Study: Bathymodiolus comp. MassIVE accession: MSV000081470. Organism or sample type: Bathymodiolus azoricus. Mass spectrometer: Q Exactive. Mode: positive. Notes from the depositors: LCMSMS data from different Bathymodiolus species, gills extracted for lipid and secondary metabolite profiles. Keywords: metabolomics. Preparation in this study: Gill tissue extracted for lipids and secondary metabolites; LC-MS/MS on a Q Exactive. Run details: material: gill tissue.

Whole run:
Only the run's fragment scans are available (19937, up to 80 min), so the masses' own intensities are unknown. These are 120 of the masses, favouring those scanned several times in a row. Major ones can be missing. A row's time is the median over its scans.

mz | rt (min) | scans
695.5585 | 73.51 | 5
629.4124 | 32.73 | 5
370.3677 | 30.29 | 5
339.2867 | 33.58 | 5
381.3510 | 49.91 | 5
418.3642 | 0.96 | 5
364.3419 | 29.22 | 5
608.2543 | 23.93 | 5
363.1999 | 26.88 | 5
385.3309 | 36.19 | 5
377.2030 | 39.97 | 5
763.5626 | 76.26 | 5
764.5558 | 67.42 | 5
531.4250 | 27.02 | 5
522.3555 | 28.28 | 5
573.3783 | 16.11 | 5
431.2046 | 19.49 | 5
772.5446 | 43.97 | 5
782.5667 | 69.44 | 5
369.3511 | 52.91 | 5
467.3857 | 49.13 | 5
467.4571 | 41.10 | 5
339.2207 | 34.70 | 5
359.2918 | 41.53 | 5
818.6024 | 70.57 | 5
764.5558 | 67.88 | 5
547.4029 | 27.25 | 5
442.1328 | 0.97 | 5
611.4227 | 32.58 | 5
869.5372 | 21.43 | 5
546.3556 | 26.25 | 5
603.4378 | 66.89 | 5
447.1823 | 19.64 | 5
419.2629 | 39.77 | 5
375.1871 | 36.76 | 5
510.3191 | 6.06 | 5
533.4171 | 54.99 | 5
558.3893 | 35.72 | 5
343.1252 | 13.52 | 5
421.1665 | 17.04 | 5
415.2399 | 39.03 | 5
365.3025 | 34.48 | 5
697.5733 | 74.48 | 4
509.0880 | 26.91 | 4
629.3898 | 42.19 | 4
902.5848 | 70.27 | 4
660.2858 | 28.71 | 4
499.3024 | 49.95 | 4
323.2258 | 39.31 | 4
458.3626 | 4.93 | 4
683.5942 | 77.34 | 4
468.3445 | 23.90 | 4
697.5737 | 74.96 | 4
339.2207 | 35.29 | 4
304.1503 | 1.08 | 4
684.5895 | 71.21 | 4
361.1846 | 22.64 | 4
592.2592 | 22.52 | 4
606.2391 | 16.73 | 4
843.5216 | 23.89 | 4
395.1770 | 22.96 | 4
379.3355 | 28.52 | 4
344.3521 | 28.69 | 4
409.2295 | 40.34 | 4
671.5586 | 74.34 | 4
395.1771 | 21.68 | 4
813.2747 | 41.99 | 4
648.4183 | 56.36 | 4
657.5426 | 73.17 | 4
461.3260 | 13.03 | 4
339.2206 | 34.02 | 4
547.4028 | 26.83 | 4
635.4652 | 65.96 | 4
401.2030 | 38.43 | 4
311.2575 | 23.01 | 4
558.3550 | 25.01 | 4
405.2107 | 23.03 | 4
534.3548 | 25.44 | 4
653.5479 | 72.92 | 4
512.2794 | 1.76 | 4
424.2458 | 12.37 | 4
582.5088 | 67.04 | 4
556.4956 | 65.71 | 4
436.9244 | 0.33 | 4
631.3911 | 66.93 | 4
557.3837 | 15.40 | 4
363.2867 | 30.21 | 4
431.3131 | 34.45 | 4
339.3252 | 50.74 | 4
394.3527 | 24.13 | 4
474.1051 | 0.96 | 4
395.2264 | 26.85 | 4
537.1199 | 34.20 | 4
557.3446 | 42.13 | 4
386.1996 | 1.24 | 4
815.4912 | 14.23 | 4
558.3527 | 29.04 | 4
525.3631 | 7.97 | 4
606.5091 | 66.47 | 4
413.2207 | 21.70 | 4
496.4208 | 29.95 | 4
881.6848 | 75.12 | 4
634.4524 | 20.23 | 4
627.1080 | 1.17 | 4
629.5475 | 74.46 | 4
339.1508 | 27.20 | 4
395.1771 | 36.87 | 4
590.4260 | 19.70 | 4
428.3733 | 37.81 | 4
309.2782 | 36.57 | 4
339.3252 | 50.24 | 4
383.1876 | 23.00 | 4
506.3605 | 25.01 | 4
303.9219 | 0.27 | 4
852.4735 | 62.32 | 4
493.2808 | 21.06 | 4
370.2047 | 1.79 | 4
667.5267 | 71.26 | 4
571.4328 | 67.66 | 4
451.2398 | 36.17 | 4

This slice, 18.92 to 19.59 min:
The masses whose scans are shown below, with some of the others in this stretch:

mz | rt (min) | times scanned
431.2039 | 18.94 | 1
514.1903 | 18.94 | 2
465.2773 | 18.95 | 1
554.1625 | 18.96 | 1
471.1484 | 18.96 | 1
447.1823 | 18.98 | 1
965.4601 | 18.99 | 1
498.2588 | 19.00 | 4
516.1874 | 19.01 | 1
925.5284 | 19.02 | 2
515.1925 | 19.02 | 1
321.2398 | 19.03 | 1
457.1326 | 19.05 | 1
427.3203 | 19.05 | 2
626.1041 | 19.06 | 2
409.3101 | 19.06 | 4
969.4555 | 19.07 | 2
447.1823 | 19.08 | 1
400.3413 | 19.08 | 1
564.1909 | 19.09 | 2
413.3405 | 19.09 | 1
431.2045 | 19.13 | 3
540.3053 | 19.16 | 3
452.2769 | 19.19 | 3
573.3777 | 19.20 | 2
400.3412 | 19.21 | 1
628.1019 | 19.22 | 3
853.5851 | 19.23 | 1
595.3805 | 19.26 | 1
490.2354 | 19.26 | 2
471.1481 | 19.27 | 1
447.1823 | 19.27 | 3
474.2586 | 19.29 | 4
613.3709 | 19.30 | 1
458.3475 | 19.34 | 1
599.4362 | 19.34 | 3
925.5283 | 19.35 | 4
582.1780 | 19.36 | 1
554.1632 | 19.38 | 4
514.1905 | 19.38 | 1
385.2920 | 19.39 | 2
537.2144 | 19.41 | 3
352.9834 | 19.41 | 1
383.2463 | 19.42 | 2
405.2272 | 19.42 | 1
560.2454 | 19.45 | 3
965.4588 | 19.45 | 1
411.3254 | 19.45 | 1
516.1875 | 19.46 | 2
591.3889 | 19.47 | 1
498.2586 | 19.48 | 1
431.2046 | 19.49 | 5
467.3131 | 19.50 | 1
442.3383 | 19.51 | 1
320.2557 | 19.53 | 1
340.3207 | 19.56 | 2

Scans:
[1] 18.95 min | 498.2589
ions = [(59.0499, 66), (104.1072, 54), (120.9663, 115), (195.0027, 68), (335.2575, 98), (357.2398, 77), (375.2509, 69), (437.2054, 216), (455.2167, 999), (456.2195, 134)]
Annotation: Assigned ions: 455.2167 C21H37NaO7P+, 375.2509 C21H36NaO4+, 335.2575 C19H36NaO3+. Lipid LPE 18:3 (C23H42NO7P, [M+Na]+); chains and positions are not fixed.

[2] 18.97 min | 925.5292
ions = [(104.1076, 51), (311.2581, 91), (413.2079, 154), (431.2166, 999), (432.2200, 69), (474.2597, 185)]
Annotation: Peaks explained: 474.2597 C21H42NNaO7P+, 311.2581 C19H35O3+, 104.1076 C5H14NO+. Composition C42H84N2NaO14P2+; not identified further.

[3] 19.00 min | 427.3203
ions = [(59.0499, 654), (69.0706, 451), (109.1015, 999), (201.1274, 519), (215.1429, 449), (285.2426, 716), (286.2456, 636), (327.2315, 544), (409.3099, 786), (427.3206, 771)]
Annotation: Assigned product ions: 409.3099 C28H41O2+, 285.2426 C17H33O3+, 109.1015 C8H13+. Composition C28H43O3+; not identified further.

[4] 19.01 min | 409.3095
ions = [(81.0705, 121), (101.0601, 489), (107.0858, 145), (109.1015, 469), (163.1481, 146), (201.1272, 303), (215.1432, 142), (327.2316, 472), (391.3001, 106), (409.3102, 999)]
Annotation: Fragments: 327.2316 C22H31O2+, 109.1015 C8H13+, 101.0601 C5H9O2+. Tentative composition C28H41O2+.

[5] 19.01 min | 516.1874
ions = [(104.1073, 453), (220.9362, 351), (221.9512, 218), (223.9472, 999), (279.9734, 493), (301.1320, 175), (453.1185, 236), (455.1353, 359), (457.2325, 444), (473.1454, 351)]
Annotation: Probably not a sample metabolite as such: calcium adduct ion, CaC17H37N4O9Cl+.

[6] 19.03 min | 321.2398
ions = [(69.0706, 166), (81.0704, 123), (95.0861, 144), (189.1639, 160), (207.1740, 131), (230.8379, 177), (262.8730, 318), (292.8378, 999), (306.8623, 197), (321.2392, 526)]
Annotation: Tentative composition C18H34NaO3+. This spectrum alone may not be enough to confirm it. Much of the strong signal is not assigned to this ion.

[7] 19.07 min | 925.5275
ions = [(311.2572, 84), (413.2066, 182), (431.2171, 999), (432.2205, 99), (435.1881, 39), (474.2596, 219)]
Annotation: Fragments: 474.2596 C21H42NNaO7P+, 311.2572 C17H36NaO3+. Composition C42H84N2NaO14P2+; not identified further.

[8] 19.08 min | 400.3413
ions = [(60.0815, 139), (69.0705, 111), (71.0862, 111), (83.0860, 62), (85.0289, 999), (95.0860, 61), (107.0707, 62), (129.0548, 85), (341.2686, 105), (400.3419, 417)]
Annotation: Assigned product ions: 85.0289 C4H5O2+, 69.0705 C5H9+, 60.0815 C3H10N+. Fragments are those of a acylcarnitine. Mass fits CAR 16:0, C23H45NO4, as [M+H]+. Branching and the place of the chain on the backbone are not determined.

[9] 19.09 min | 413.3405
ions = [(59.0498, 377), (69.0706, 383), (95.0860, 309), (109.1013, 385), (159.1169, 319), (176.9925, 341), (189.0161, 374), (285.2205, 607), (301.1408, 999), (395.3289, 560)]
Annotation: Assigned ions: 109.1013 C8H13+, 69.0706 C5H9+, 59.0498 C3H7O+. Composition C28H45O2+; not identified further.
Ranked candidates for C28H44O2 [M+H]+:
- 0.47 1alpha-hydroxyvitamin D2, C=C1C(=CC=C2CCCC3(C)C2CCC3C(C)C=CC(C)C(C)C)CC(O)CC1O
- 0.13 25-hydroxyvitamin D2, C=C1CCC(O)CC1=CC=C1CCCC2(C)C1CCC2C(C)C=CC(C)C(C)(C)O
- 0.04 C=C1CC(=C)C(O)CC1=CC=C1CCCC2(C)C1CCC2C(C)CCCC(C)(C)O
- 0.36 something else

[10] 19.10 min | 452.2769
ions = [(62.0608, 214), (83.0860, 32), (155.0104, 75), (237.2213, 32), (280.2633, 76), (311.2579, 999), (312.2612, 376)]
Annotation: Assigned product ions: 311.2579 C19H35O3+, 280.2633 C18H34NO+, 155.0104 C3H8O5P+, 62.0608 C2H8NO+. lysophosphatidylethanolamine; LPE 16:1; C21H42NO7P; [M+H]+.

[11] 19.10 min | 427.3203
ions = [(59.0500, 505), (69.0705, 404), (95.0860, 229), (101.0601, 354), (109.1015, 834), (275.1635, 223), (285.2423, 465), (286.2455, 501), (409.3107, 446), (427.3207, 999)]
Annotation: Peaks explained: 285.2423 C17H33O3+, 109.1015 C8H13+, 59.0500 C3H7O+. Composition C28H43O3+; not identified further.

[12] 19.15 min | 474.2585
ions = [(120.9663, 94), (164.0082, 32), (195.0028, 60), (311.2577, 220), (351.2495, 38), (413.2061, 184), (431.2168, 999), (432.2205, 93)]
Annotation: Composition C21H42NNaO7P+; not identified further.

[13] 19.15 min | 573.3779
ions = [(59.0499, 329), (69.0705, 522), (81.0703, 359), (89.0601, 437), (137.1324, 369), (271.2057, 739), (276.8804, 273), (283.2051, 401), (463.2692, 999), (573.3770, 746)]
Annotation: Fragments: 463.2692 C26H39O7+, 271.2057 C19H27O+, 69.0705 C5H9+. Likely formula C34H52O7 ([M+H]+, ion C34H53O7+).

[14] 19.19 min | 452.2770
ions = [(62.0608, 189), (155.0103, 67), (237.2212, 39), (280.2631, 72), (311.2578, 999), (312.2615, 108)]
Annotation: Level 3: LPE 16:1 | C21H42NO7P | [M+H]+.

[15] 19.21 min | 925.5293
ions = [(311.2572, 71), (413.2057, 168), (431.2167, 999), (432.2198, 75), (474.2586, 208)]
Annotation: Composition C42H84N2NaO14P2+; not identified further.

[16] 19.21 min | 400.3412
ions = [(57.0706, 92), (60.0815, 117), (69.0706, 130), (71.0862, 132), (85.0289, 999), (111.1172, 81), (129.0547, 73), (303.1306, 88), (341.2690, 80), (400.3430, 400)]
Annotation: Assigned ions: 85.0289 C4H5O2+, 71.0862 C5H11+, 69.0706 C5H9+. Lipid: CAR 16:0 (C23H45NO4, [M+H]+). The spectrum gives chain length, not branching or attachment site.

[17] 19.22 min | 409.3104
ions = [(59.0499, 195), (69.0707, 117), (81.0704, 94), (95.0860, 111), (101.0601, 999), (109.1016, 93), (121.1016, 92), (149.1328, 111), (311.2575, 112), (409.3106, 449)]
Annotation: Formula only (level 4): ion C28H41O2+; adduct uncertain.

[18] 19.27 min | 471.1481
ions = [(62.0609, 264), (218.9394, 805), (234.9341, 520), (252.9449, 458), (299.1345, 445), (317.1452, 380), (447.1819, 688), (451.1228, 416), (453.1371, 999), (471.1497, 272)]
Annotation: Not annotated.

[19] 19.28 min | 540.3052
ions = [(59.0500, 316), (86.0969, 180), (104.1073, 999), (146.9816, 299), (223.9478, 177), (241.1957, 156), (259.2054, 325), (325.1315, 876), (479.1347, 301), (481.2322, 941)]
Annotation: Assigned product ions: 481.2322 C23H39NaO7P+, 146.9816 C2H5NaO4P+, 104.1073 C5H14NO+, 59.0500 C3H7O+. Tentatively the lipid LPC 18:3 (C26H48NO7P, [M+Na]+).

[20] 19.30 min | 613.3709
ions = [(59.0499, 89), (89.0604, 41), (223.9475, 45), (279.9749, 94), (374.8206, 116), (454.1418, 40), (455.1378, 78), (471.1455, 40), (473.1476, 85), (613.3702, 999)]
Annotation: By mass alone: 89.0604 C4H9O2+, 59.0499 C3H7O+. Commonly read as 89.0604 (polyethylene glycol unit), though other structures fit.

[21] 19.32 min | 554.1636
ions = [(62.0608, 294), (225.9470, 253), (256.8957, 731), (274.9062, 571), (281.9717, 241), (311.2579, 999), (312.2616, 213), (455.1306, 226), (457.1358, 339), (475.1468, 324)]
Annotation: Unassigned.

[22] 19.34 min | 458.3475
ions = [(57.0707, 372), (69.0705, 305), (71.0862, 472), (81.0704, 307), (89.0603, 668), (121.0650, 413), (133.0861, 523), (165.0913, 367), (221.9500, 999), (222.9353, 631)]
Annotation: Likely formula C25H44O6 ([M+NH4]+, ion C25H48NO6+). This scan alone may not settle the call.
Ranked candidates for C25H44O6 [M+NH4]+:
- 0.14 CCCCCCCCCc1ccc(OCCOCCOCCOCCOCCO)cc1
- 0.11 CCCCCCC(C)(C)c1ccc(OCCOCCOCCOCCOCCO)cc1
- 0.75 something else

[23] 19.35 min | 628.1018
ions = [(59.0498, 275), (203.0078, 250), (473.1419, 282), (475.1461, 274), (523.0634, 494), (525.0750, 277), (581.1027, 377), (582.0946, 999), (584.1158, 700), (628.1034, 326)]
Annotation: By mass alone: 59.0498 C3H7O+.

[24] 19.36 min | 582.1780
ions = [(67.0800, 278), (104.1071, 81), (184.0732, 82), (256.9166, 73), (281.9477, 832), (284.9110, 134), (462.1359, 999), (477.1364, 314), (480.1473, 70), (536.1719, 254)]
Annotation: By mass alone: 104.1071 C5H14NO+.

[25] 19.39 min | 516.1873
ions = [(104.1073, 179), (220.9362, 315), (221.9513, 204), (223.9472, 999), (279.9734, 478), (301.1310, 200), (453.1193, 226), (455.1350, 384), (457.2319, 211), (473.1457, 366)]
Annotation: Probably not a sample metabolite as such: calcium adduct ion, CaC17H37N4O9Cl+.

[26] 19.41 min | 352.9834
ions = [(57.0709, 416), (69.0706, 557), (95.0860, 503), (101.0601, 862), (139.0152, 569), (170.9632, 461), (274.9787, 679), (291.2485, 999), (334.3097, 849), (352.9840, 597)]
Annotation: By mass alone: 101.0601 C5H9O2+, 95.0860 C7H11+, 69.0706 C5H9+.

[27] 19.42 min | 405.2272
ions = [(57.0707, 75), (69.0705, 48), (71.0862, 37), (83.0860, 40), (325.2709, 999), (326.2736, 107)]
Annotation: Fragments: 69.0705 C5H9+, 57.0707 C4H9+. Likely formula C18H38O6S ([M+Na]+, ion C18H38NaO6S+).

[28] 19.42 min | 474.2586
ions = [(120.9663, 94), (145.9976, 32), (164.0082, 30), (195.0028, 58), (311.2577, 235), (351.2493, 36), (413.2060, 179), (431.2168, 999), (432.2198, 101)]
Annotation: Assigned ions: 431.2168 C19H37NaO7P+, 311.2577 C17H36NaO3+. Composition C21H42NNaO7P+; not identified further.

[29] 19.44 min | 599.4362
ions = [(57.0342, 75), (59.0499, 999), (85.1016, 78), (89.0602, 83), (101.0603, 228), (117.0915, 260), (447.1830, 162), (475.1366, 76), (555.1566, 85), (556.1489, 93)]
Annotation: Peaks explained: 117.0915 C6H13O2+, 59.0499 C3H7O+. [M+H]+ of C30H62O11; best candidate, uncertain: PPG (10), CC(O)COC(C)COC(C)COC(C)COC(C)COC(C)COC(C)COC(C)COC(C)COC(C)CO.
Ranked candidates for C30H62O11 [M+H]+:
- 0.53 PPG (10), CC(O)COC(C)COC(C)COC(C)COC(C)COC(C)COC(C)COC(C)COC(C)COC(C)CO
- 0.05 CC(O)COC(C)COC(C)COC(C)COC(C)COCC(C)OCC(C)OCC(C)OCC(C)OCC(C)O
- 0.42 something else

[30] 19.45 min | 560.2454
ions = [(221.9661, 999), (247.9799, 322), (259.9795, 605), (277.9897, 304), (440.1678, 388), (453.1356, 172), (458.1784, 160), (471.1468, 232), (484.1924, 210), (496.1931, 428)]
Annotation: Unassigned.

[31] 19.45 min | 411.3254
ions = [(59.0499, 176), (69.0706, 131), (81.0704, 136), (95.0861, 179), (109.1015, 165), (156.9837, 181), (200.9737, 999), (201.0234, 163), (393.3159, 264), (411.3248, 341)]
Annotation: Losses from the precursor: H2O to 393.3159. By mass alone: 109.1015 C8H13+, 95.0861 C7H11+, 81.0704 C6H9+, 69.0706 C5H9+, 59.0499 C3H7O+.

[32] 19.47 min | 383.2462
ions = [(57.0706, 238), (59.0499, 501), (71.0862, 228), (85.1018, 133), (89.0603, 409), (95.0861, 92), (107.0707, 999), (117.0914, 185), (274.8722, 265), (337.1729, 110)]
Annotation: Comes out with scan 27, and the two masses fit one molecule, C18H38O6S, as [M+Na]+ there and [M+H]+ here. The ion is then C18H39O6S+.

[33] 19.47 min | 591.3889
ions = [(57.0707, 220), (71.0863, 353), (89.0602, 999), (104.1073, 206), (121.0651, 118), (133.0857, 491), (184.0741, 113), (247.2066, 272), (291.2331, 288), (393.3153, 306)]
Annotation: Fragment formulas: 393.3153 C28H41O+, 71.0863 C5H11+. Tentative composition C34H55O8+.

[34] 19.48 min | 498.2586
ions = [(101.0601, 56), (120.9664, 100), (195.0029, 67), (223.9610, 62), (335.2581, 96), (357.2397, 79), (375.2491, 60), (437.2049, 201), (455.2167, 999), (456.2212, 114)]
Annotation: Fragment formulas: 455.2167 C21H37NaO7P+, 335.2581 C21H35O3+. Lipid LPE 18:3 (C23H42NO7P, [M+Na]+); chains and positions are not fixed.

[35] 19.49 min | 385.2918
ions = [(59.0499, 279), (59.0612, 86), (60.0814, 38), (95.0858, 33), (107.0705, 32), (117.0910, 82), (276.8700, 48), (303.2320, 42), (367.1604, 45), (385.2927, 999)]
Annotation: Formula candidates: C18H37N6O3+ 0.10. By mass alone: 117.0910 C6H13O2+, 95.0858 C7H11+, 60.0814 C3H10N+, 59.0612 C2H7N2+, 59.0499 C3H7O+.

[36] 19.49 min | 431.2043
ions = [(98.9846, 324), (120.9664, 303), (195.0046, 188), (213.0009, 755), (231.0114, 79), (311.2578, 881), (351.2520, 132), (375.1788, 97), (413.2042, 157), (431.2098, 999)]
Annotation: No annotation.

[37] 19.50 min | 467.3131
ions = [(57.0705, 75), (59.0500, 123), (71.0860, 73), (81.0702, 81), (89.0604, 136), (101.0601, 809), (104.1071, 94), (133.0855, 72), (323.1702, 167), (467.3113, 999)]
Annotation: By mass alone: 104.1071 C5H14NO+, 101.0601 C5H9O2+, 89.0604 C4H9O2+, 81.0702 C6H9+, 57.0705 C4H9+. Commonly read as 89.0604 (polyethylene glycol unit), though other structures fit.

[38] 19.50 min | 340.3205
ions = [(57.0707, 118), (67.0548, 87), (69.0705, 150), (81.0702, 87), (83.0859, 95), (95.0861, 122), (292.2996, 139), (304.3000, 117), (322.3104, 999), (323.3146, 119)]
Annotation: Fragment formulas: 322.3104 C21H40NO+, 304.3000 C21H38N+, 292.2996 C20H38N+, 95.0861 C7H11+, 69.0705 C5H9+, 57.0707 C4H9+. Level 3: related to SPB 17:1;O2, with +C4H6 (+54.0470 Da). Ion C21H42NO2+, neutral C21H41NO2. Treat the relationship as a lead only.

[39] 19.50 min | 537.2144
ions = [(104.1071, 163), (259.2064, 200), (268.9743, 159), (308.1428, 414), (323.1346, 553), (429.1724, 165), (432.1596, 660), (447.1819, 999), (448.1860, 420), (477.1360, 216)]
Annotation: By mass alone: 104.1071 C5H14NO+. Commonly read as 104.1071 (choline), though other structures fit.

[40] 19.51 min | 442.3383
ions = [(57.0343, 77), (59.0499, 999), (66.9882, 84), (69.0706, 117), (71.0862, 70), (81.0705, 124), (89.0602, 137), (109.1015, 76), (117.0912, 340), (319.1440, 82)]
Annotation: Assigned product ions: 117.0912 C6H13O2+, 89.0602 C4H9O2+, 81.0705 C6H9+, 69.0706 C5H9+, 59.0499 C3H7O+, 57.0343 C3H5O+. Likely PPG (7), CC(O)COC(C)COC(C)COC(C)COC(C)COC(C)COC(C)CO or a close isomer (C21H44O8, [M+NH4]+). Likely class: Organooxygen compounds.
Ranked candidates for C21H44O8 [M+NH4]+:
- 0.31 PPG (7), CC(O)COC(C)COC(C)COC(C)COC(C)COC(C)COC(C)CO
- 0.06 CC(O)COCC(C)OCC(C)OCC(C)OCC(C)OCC(C)OCC(C)O
- 0.63 something else

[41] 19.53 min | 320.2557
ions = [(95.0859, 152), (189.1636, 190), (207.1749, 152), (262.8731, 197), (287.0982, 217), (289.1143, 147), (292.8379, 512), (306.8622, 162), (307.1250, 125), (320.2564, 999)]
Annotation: By mass alone: 95.0859 C7H11+.

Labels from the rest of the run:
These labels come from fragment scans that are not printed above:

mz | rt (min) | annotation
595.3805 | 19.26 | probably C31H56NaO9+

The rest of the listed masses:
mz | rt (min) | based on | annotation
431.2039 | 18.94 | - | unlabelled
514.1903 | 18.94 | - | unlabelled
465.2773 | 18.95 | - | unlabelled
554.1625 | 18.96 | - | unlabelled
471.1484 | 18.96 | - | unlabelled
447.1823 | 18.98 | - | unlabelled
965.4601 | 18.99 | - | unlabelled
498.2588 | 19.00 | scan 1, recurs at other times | LPE 18:3, C23H42NO7P [M+Na]+ (perhaps background, or a peak's tail)
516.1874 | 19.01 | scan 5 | probably a calcium adduct ion
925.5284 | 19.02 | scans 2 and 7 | C42H84N2NaO14P2+
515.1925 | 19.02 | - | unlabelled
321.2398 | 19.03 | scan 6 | tentatively C18H34NaO3+ (the spectrum may be mixed)
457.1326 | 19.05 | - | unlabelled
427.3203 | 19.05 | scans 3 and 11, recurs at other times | C28H43O3+ (perhaps background, or a peak's tail)
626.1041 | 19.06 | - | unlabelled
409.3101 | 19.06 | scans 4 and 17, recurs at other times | tentatively C28H41O2+ (perhaps background, or a peak's tail)
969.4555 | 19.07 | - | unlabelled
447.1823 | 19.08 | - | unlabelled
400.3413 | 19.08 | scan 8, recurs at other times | CAR 16:0, C23H45NO4 [M+H]+ (perhaps background, or a peak's tail)
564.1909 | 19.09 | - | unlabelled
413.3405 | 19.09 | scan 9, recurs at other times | C28H45O2+ (perhaps background, or a peak's tail)
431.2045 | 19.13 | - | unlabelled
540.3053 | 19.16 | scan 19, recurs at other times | tentatively LPC 18:3, C26H48NO7P [M+Na]+ (perhaps background, or a peak's tail)
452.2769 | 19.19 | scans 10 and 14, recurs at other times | LPE 16:1, C21H42NO7P [M+H]+ (perhaps background, or a peak's tail)
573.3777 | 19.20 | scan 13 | probably C34H52O7 [M+H]+
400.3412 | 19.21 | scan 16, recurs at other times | CAR 16:0, C23H45NO4 [M+H]+ (perhaps background, or a peak's tail)
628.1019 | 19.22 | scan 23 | unlabelled
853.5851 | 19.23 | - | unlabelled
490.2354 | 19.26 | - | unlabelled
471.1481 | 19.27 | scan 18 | unlabelled
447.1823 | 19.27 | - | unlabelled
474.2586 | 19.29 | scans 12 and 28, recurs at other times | C21H42NNaO7P+ (perhaps background, or a peak's tail)
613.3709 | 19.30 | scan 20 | unlabelled
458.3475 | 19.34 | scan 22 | probably C25H44O6 [M+NH4]+
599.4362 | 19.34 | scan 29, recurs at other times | tentatively PPG (10), C30H62O11 [M+H]+, usually a lab contaminant (perhaps background, or a peak's tail)
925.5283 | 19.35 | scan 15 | C42H84N2NaO14P2+
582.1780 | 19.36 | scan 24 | unlabelled
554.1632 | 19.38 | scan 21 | unlabelled
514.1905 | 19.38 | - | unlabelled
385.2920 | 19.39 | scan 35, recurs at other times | unlabelled (perhaps background, or a peak's tail)
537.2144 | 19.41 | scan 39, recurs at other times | unlabelled (perhaps background, or a peak's tail)
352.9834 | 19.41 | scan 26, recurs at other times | unlabelled (perhaps background, or a peak's tail)
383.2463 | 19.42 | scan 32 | probably C18H38O6S [M+H]+
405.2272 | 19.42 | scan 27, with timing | probably [M+Na]+ of the molecule that gives 383.2463 (C18H38O6S)
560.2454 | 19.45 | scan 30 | unlabelled
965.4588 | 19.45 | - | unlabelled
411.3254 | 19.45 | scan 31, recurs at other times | unlabelled (perhaps background, or a peak's tail)
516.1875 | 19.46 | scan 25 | probably a calcium adduct ion
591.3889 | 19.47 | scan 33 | tentatively C34H55O8+
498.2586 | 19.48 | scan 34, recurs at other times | LPE 18:3, C23H42NO7P [M+Na]+ (perhaps background, or a peak's tail)
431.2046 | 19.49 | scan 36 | unlabelled
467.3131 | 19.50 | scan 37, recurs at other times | unlabelled (perhaps background, or a peak's tail)
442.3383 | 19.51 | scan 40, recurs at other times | likely PPG (7) or an isomer, C21H44O8 [M+NH4]+, usually a lab contaminant (perhaps background, or a peak's tail)
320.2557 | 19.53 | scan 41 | unlabelled
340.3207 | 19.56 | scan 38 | C21H42NO2+

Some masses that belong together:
- At 19.42 min, 2 masses probably come from one molecule, C18H38O6S: 383.2463 [M+H]+ and 405.2272 [M+Na]+.